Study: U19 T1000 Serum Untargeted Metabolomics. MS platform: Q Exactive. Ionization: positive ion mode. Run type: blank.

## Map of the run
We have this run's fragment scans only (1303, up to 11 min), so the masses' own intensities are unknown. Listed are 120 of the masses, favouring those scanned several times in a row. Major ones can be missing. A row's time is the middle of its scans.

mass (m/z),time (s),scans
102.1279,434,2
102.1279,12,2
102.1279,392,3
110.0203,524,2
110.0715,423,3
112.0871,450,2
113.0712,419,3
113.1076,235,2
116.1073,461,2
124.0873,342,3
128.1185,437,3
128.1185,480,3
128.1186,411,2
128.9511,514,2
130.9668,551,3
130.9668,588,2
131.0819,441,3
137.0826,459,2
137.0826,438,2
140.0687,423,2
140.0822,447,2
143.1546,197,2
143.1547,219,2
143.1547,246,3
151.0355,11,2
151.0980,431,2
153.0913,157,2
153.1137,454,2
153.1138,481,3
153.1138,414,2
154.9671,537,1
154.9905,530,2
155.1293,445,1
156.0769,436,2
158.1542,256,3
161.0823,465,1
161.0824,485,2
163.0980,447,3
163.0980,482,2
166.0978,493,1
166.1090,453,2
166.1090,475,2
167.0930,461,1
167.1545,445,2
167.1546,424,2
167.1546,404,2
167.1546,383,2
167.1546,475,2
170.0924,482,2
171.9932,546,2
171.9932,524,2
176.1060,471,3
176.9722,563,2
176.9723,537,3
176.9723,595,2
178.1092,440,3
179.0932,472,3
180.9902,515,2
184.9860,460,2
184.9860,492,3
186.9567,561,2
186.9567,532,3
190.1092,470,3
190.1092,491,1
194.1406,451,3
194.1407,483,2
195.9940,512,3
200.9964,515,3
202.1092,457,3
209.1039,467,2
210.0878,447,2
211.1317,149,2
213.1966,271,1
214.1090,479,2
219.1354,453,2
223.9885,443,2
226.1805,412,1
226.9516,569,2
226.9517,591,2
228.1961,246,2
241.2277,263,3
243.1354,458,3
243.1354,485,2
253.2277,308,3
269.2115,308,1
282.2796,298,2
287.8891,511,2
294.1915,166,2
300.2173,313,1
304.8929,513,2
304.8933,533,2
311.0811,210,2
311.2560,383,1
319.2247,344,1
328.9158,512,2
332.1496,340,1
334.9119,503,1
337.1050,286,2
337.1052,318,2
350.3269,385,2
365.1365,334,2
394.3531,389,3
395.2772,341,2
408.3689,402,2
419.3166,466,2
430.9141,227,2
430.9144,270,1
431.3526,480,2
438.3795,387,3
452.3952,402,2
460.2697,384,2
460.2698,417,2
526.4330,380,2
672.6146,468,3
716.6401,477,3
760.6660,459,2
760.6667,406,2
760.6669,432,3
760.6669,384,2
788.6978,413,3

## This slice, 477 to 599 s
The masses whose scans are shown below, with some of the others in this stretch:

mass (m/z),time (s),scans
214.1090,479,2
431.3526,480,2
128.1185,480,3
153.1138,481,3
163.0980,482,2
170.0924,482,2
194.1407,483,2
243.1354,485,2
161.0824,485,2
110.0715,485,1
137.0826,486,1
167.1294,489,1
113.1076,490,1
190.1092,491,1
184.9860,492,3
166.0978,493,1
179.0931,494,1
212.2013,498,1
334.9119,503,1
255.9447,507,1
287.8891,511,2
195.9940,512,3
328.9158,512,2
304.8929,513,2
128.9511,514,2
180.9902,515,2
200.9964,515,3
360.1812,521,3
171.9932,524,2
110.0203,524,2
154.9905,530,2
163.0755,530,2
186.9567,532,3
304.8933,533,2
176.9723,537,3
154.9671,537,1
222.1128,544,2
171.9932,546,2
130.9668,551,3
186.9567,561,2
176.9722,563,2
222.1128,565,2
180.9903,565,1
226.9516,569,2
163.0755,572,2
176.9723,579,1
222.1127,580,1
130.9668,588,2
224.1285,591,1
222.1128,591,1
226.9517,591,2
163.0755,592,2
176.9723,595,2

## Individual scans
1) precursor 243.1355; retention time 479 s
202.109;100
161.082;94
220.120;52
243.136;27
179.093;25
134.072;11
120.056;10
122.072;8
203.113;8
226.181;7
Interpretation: Ion formula C12H15N6+; adduct and structure open. This ion alone may not settle the call. (p = 0.97).
Fragment ions: 243.136: C12H15N6+ (precursor); 202.109: C10H12N5+ (C2H3N lost); 161.082: C8H9N4+ (C4H6N2 lost); 134.072: C7H8N3+; 122.072: C6H8N3+; 120.056: C6H6N3+

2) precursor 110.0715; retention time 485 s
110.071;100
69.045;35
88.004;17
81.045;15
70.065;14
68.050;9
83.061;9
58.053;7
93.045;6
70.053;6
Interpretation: Ion formula C5H8N3+; adduct and structure open. (p = 1.00).
Fragment ions: 110.071: C5H8N3+ (precursor); 93.045: C5H5N2+ (NH3 lost); 83.061: C4H7N2+ (HCN lost); 81.045: C4H5N2+ (CH3N lost); 70.065: C4H8N+ (CN2 lost); 69.045: C3H5N2+ (C2H3N lost); 68.050: C4H6N+ (CH2N2 lost)

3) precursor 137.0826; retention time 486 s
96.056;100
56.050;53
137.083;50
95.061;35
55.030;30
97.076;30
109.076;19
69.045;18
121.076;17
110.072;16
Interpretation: Ion formula C6H9N4+; adduct and structure open. (p = 0.96).
Fragment ions: 137.083: C6H9N4+ (precursor); 110.072: C5H8N3+ (HCN lost); 97.076: C5H9N2+ (CN2 lost); 96.056: C4H6N3+ (C2H3N lost); 95.061: C5H7N2+ (CH2N2 lost); 69.045: C3H5N2+ (C3H4N2 lost); 56.050: C3H6N+ (C3H3N3 lost); 55.030: C2H3N2+ (C4H6N2 lost)

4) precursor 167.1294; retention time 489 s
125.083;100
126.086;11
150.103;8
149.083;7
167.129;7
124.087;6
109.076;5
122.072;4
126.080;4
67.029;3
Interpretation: Ion formula C8H15N4+; adduct and structure open. (p = 1.00).
Fragment ions: 167.129: C8H15N4+ (precursor); 150.103: C8H12N3+ (NH3 lost); 125.083: C5H9N4+ (C3H6 lost); 124.087: C6H10N3+ (C2H5N lost); 109.076: C6H9N2+ (C2H6N2 lost)

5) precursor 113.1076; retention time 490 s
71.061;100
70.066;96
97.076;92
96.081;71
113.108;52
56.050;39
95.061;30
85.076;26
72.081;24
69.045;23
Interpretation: Likely formula C6H12N2 ([M+H]+, ion C6H13N2+). (p = 0.95).
Fragment ions: 113.108: C6H13N2+ (precursor); 97.076: C5H9N2+ (CH4 lost); 96.081: C6H10N+ (NH3 lost); 85.076: C4H9N2+ (C2H4 lost); 72.081: C4H10N+ (C2H3N lost); 71.061: C3H7N2+ (C3H6 lost); 70.066: C4H8N+ (C2H5N lost); 69.045: C3H5N2+ (C3H8 lost); 56.050: C3H6N+ (C3H7N lost)

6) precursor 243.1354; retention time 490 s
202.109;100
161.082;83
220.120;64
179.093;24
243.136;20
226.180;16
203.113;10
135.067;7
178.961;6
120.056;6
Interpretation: Ion formula C12H15N6+; adduct and structure open. This ion alone may not settle the call. (p = 0.97).
Fragment ions: 243.136: C12H15N6+ (precursor); 202.109: C10H12N5+ (C2H3N lost); 161.082: C8H9N4+ (C4H6N2 lost); 135.067: C6H7N4+; 120.056: C6H6N3+

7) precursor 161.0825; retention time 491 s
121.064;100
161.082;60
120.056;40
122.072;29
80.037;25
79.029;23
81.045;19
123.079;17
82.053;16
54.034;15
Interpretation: Ion formula C8H9N4+; adduct and structure open. (p = 1.00).
Fragment ions: 161.082: C8H9N4+ (precursor); 122.072: C6H8N3+ (C2HN lost); 121.064: C6H7N3+•; 120.056: C6H6N3+ (C2H3N lost); 81.045: C4H5N2+ (C4H4N2 lost); 80.037: C4H4N2+•; 79.029: C4H3N2+ (C4H6N2 lost); 54.034: C3H4N+

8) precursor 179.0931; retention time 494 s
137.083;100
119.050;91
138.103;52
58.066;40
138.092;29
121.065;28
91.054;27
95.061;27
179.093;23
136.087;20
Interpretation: Ion formula C8H11N4O+; adduct and structure open. (p = 0.99).
Fragment ions: 179.093: C8H11N4O+ (precursor); 137.083: C6H9N4+ (C2H2O lost); 136.087: C7H10N3+ (HNCO lost); 95.061: C5H7N2+ (C3H4N2O lost); 58.066: C3H8N+

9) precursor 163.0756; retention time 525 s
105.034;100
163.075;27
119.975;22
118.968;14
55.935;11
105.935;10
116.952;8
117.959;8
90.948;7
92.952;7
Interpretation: Ion formula C10H11O2+; adduct and structure open. (p = 0.97).
Structure candidates for C10H10O2 [M+H]+, most likely first: Benzoylacetone, CC(=O)CC(=O)c1ccccc1 0.39; Allyl benzoate, C=CCOC(=O)c1ccccc1 0.18; none of these 0.43
Fragment ions: 163.075: C10H11O2+ (precursor); 105.034: C7H5O+ (C3H6O lost)

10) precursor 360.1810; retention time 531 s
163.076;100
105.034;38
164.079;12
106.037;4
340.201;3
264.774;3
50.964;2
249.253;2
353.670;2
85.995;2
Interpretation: Ion formula C20H26NO5+; adduct and structure open. This ion alone may not settle the call. (p = 0.93).
Fragment ions: 163.076: C10H11O2+; 105.034: C7H5O+

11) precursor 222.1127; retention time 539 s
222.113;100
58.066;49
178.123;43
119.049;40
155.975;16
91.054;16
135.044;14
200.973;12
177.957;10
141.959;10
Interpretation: Ion formula C12H16NO3+; adduct and structure open. (p = 1.00).
Fragment ions: 222.113: C12H16NO3+ (precursor); 178.123: C11H16NO+ (CO2 lost); 135.044: C8H7O2+ (C4H9NO lost); 119.049: C8H7O+; 91.054: C7H7+; 58.066: C3H8N+

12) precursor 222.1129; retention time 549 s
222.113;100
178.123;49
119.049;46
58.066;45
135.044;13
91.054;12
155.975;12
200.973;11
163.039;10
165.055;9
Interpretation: Ion formula C12H16NO3+; adduct and structure open. (p = 1.00).
Fragment ions: 222.113: C12H16NO3+ (precursor); 178.123: C11H16NO+ (CO2 lost); 165.055: C9H9O3+ (C3H7N lost); 163.039: C9H7O3+ (C3H9N lost); 135.044: C8H7O2+ (C4H9NO lost); 119.049: C8H7O+; 91.054: C7H7+; 58.066: C3H8N+

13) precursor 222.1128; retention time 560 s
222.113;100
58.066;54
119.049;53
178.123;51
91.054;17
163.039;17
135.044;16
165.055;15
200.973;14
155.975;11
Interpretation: Ion formula C12H16NO3+; adduct and structure open. (p = 1.00).
Fragment ions: 222.113: C12H16NO3+ (precursor); 178.123: C11H16NO+ (CO2 lost); 165.055: C9H9O3+ (C3H7N lost); 163.039: C9H7O3+ (C3H9N lost); 135.044: C8H7O2+ (C4H9NO lost); 119.049: C8H7O+; 91.054: C7H7+; 58.066: C3H8N+

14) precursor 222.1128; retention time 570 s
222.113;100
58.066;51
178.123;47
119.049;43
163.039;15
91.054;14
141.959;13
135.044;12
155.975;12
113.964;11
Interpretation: Ion formula C12H16NO3+; adduct and structure open. (p = 1.00).
Fragment ions: 222.113: C12H16NO3+ (precursor); 178.123: C11H16NO+ (CO2 lost); 163.039: C9H7O3+ (C3H9N lost); 135.044: C8H7O2+ (C4H9NO lost); 119.049: C8H7O+; 91.054: C7H7+; 58.066: C3H8N+

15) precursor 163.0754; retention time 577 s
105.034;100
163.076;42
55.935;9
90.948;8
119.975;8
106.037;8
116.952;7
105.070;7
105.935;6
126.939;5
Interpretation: Ion formula C10H11O2+; adduct and structure open. Possibly formed in the source. (p = 0.97).
Fragment ions: 163.076: C10H11O2+ (precursor); 105.070: C8H9+ (C2H2O2 lost); 105.034: C7H5O+ (C3H6O lost)

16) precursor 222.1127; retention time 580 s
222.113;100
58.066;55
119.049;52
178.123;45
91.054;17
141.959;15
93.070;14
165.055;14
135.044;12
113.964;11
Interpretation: Ion formula C12H16NO3+; adduct and structure open. (p = 1.00).
Fragment ions: 222.113: C12H16NO3+ (precursor); 178.123: C11H16NO+ (CO2 lost); 165.055: C9H9O3+ (C3H7N lost); 135.044: C8H7O2+ (C4H9NO lost); 119.049: C8H7O+; 93.070: C7H9+; 91.054: C7H7+; 58.066: C3H8N+

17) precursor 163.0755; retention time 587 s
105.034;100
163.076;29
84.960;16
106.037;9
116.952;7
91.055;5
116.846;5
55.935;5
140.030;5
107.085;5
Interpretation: Likely formula C10H10O2 ([M+H]+, ion C10H11O2+). (p = 0.91).
Structure candidates for C10H10O2 [M+H]+, most likely first: Benzoylacetone, CC(=O)CC(=O)c1ccccc1 0.34; Allyl benzoate, C=CCOC(=O)c1ccccc1 0.12; 1-hexa-1,3,5-triynoxybutan-2-ol, C#CC#CC#COCC(O)CC 0.11; none of these 0.43
Fragment ions: 163.076: C10H11O2+ (precursor); 107.085: C8H11+ (C2O2 lost); 105.034: C7H5O+ (C3H6O lost); 91.055: C7H7+ (C3H4O2 lost)

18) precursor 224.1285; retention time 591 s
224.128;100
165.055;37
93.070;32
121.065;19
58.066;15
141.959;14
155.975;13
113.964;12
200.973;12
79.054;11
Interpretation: Ion formula C12H18NO3+; adduct and structure open. (p = 1.00).
Fragment ions: 224.128: C12H18NO3+ (precursor); 165.055: C9H9O3+ (C3H9N lost); 121.065: C8H9O+; 93.070: C7H9+; 79.054: C6H7+; 58.066: C3H8N+

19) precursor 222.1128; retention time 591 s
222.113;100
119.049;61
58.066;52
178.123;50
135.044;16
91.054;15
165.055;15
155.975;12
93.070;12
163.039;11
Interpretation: Ion formula C12H16NO3+; adduct and structure open. (p = 1.00).
Fragment ions: 222.113: C12H16NO3+ (precursor); 178.123: C11H16NO+ (CO2 lost); 165.055: C9H9O3+ (C3H7N lost); 163.039: C9H7O3+ (C3H9N lost); 135.044: C8H7O2+ (C4H9NO lost); 119.049: C8H7O+; 93.070: C7H9+; 91.054: C7H7+; 58.066: C3H8N+

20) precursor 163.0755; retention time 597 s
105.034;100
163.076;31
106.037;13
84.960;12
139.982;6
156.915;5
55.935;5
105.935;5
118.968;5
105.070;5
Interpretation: Ion formula C10H11O2+; adduct and structure open. Possibly formed in the source. (p = 0.92).
Fragment ions: 163.076: C10H11O2+ (precursor); 105.070: C8H9+ (C2H2O2 lost); 105.034: C7H5O+ (C3H6O lost)

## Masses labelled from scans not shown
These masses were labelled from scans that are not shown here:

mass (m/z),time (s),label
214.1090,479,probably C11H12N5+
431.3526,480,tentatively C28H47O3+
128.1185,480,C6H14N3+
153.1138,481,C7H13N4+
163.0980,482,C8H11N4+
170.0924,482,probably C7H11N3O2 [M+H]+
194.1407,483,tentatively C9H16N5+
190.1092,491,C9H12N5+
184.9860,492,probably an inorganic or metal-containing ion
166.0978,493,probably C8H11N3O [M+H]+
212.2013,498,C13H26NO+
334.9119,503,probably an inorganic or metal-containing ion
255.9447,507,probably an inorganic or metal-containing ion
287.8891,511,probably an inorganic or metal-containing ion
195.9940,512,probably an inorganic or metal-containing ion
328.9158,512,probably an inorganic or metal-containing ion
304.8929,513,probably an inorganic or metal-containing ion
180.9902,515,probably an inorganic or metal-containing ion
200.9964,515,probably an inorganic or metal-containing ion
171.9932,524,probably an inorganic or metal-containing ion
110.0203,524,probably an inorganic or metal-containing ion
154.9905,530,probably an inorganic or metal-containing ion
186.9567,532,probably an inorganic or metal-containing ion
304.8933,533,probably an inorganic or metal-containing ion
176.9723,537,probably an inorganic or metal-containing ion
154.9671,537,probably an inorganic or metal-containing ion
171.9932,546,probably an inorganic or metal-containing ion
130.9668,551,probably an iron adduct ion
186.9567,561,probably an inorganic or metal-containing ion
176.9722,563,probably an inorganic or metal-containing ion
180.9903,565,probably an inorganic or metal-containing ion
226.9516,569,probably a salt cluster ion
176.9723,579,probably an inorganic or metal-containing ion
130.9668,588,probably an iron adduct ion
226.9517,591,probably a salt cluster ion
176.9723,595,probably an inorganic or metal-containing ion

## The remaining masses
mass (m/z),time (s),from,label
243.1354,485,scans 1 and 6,probably C12H15N6+
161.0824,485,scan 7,C8H9N4+
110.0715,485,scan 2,C5H8N3+
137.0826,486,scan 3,C6H9N4+
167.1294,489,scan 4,C8H15N4+
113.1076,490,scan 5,probably C6H12N2 [M+H]+
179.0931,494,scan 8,C8H11N4O+
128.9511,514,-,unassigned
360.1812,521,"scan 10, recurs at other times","probably C20H26NO5+ (perhaps background, or a peak's tail)"
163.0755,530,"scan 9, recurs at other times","C10H11O2+ (perhaps background, or a peak's tail)"
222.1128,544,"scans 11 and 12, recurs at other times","C12H16NO3+ (perhaps background, or a peak's tail)"
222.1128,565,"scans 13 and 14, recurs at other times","C12H16NO3+ (perhaps background, or a peak's tail)"
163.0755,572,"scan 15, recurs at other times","C10H11O2+ (perhaps background, or a peak's tail)"
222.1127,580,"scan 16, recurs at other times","C12H16NO3+ (perhaps background, or a peak's tail)"
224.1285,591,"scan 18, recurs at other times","C12H18NO3+ (perhaps background, or a peak's tail)"
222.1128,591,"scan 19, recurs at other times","C12H16NO3+ (perhaps background, or a peak's tail)"
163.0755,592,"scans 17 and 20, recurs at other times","probably C10H10O2 [M+H]+ (perhaps background, or a peak's tail)"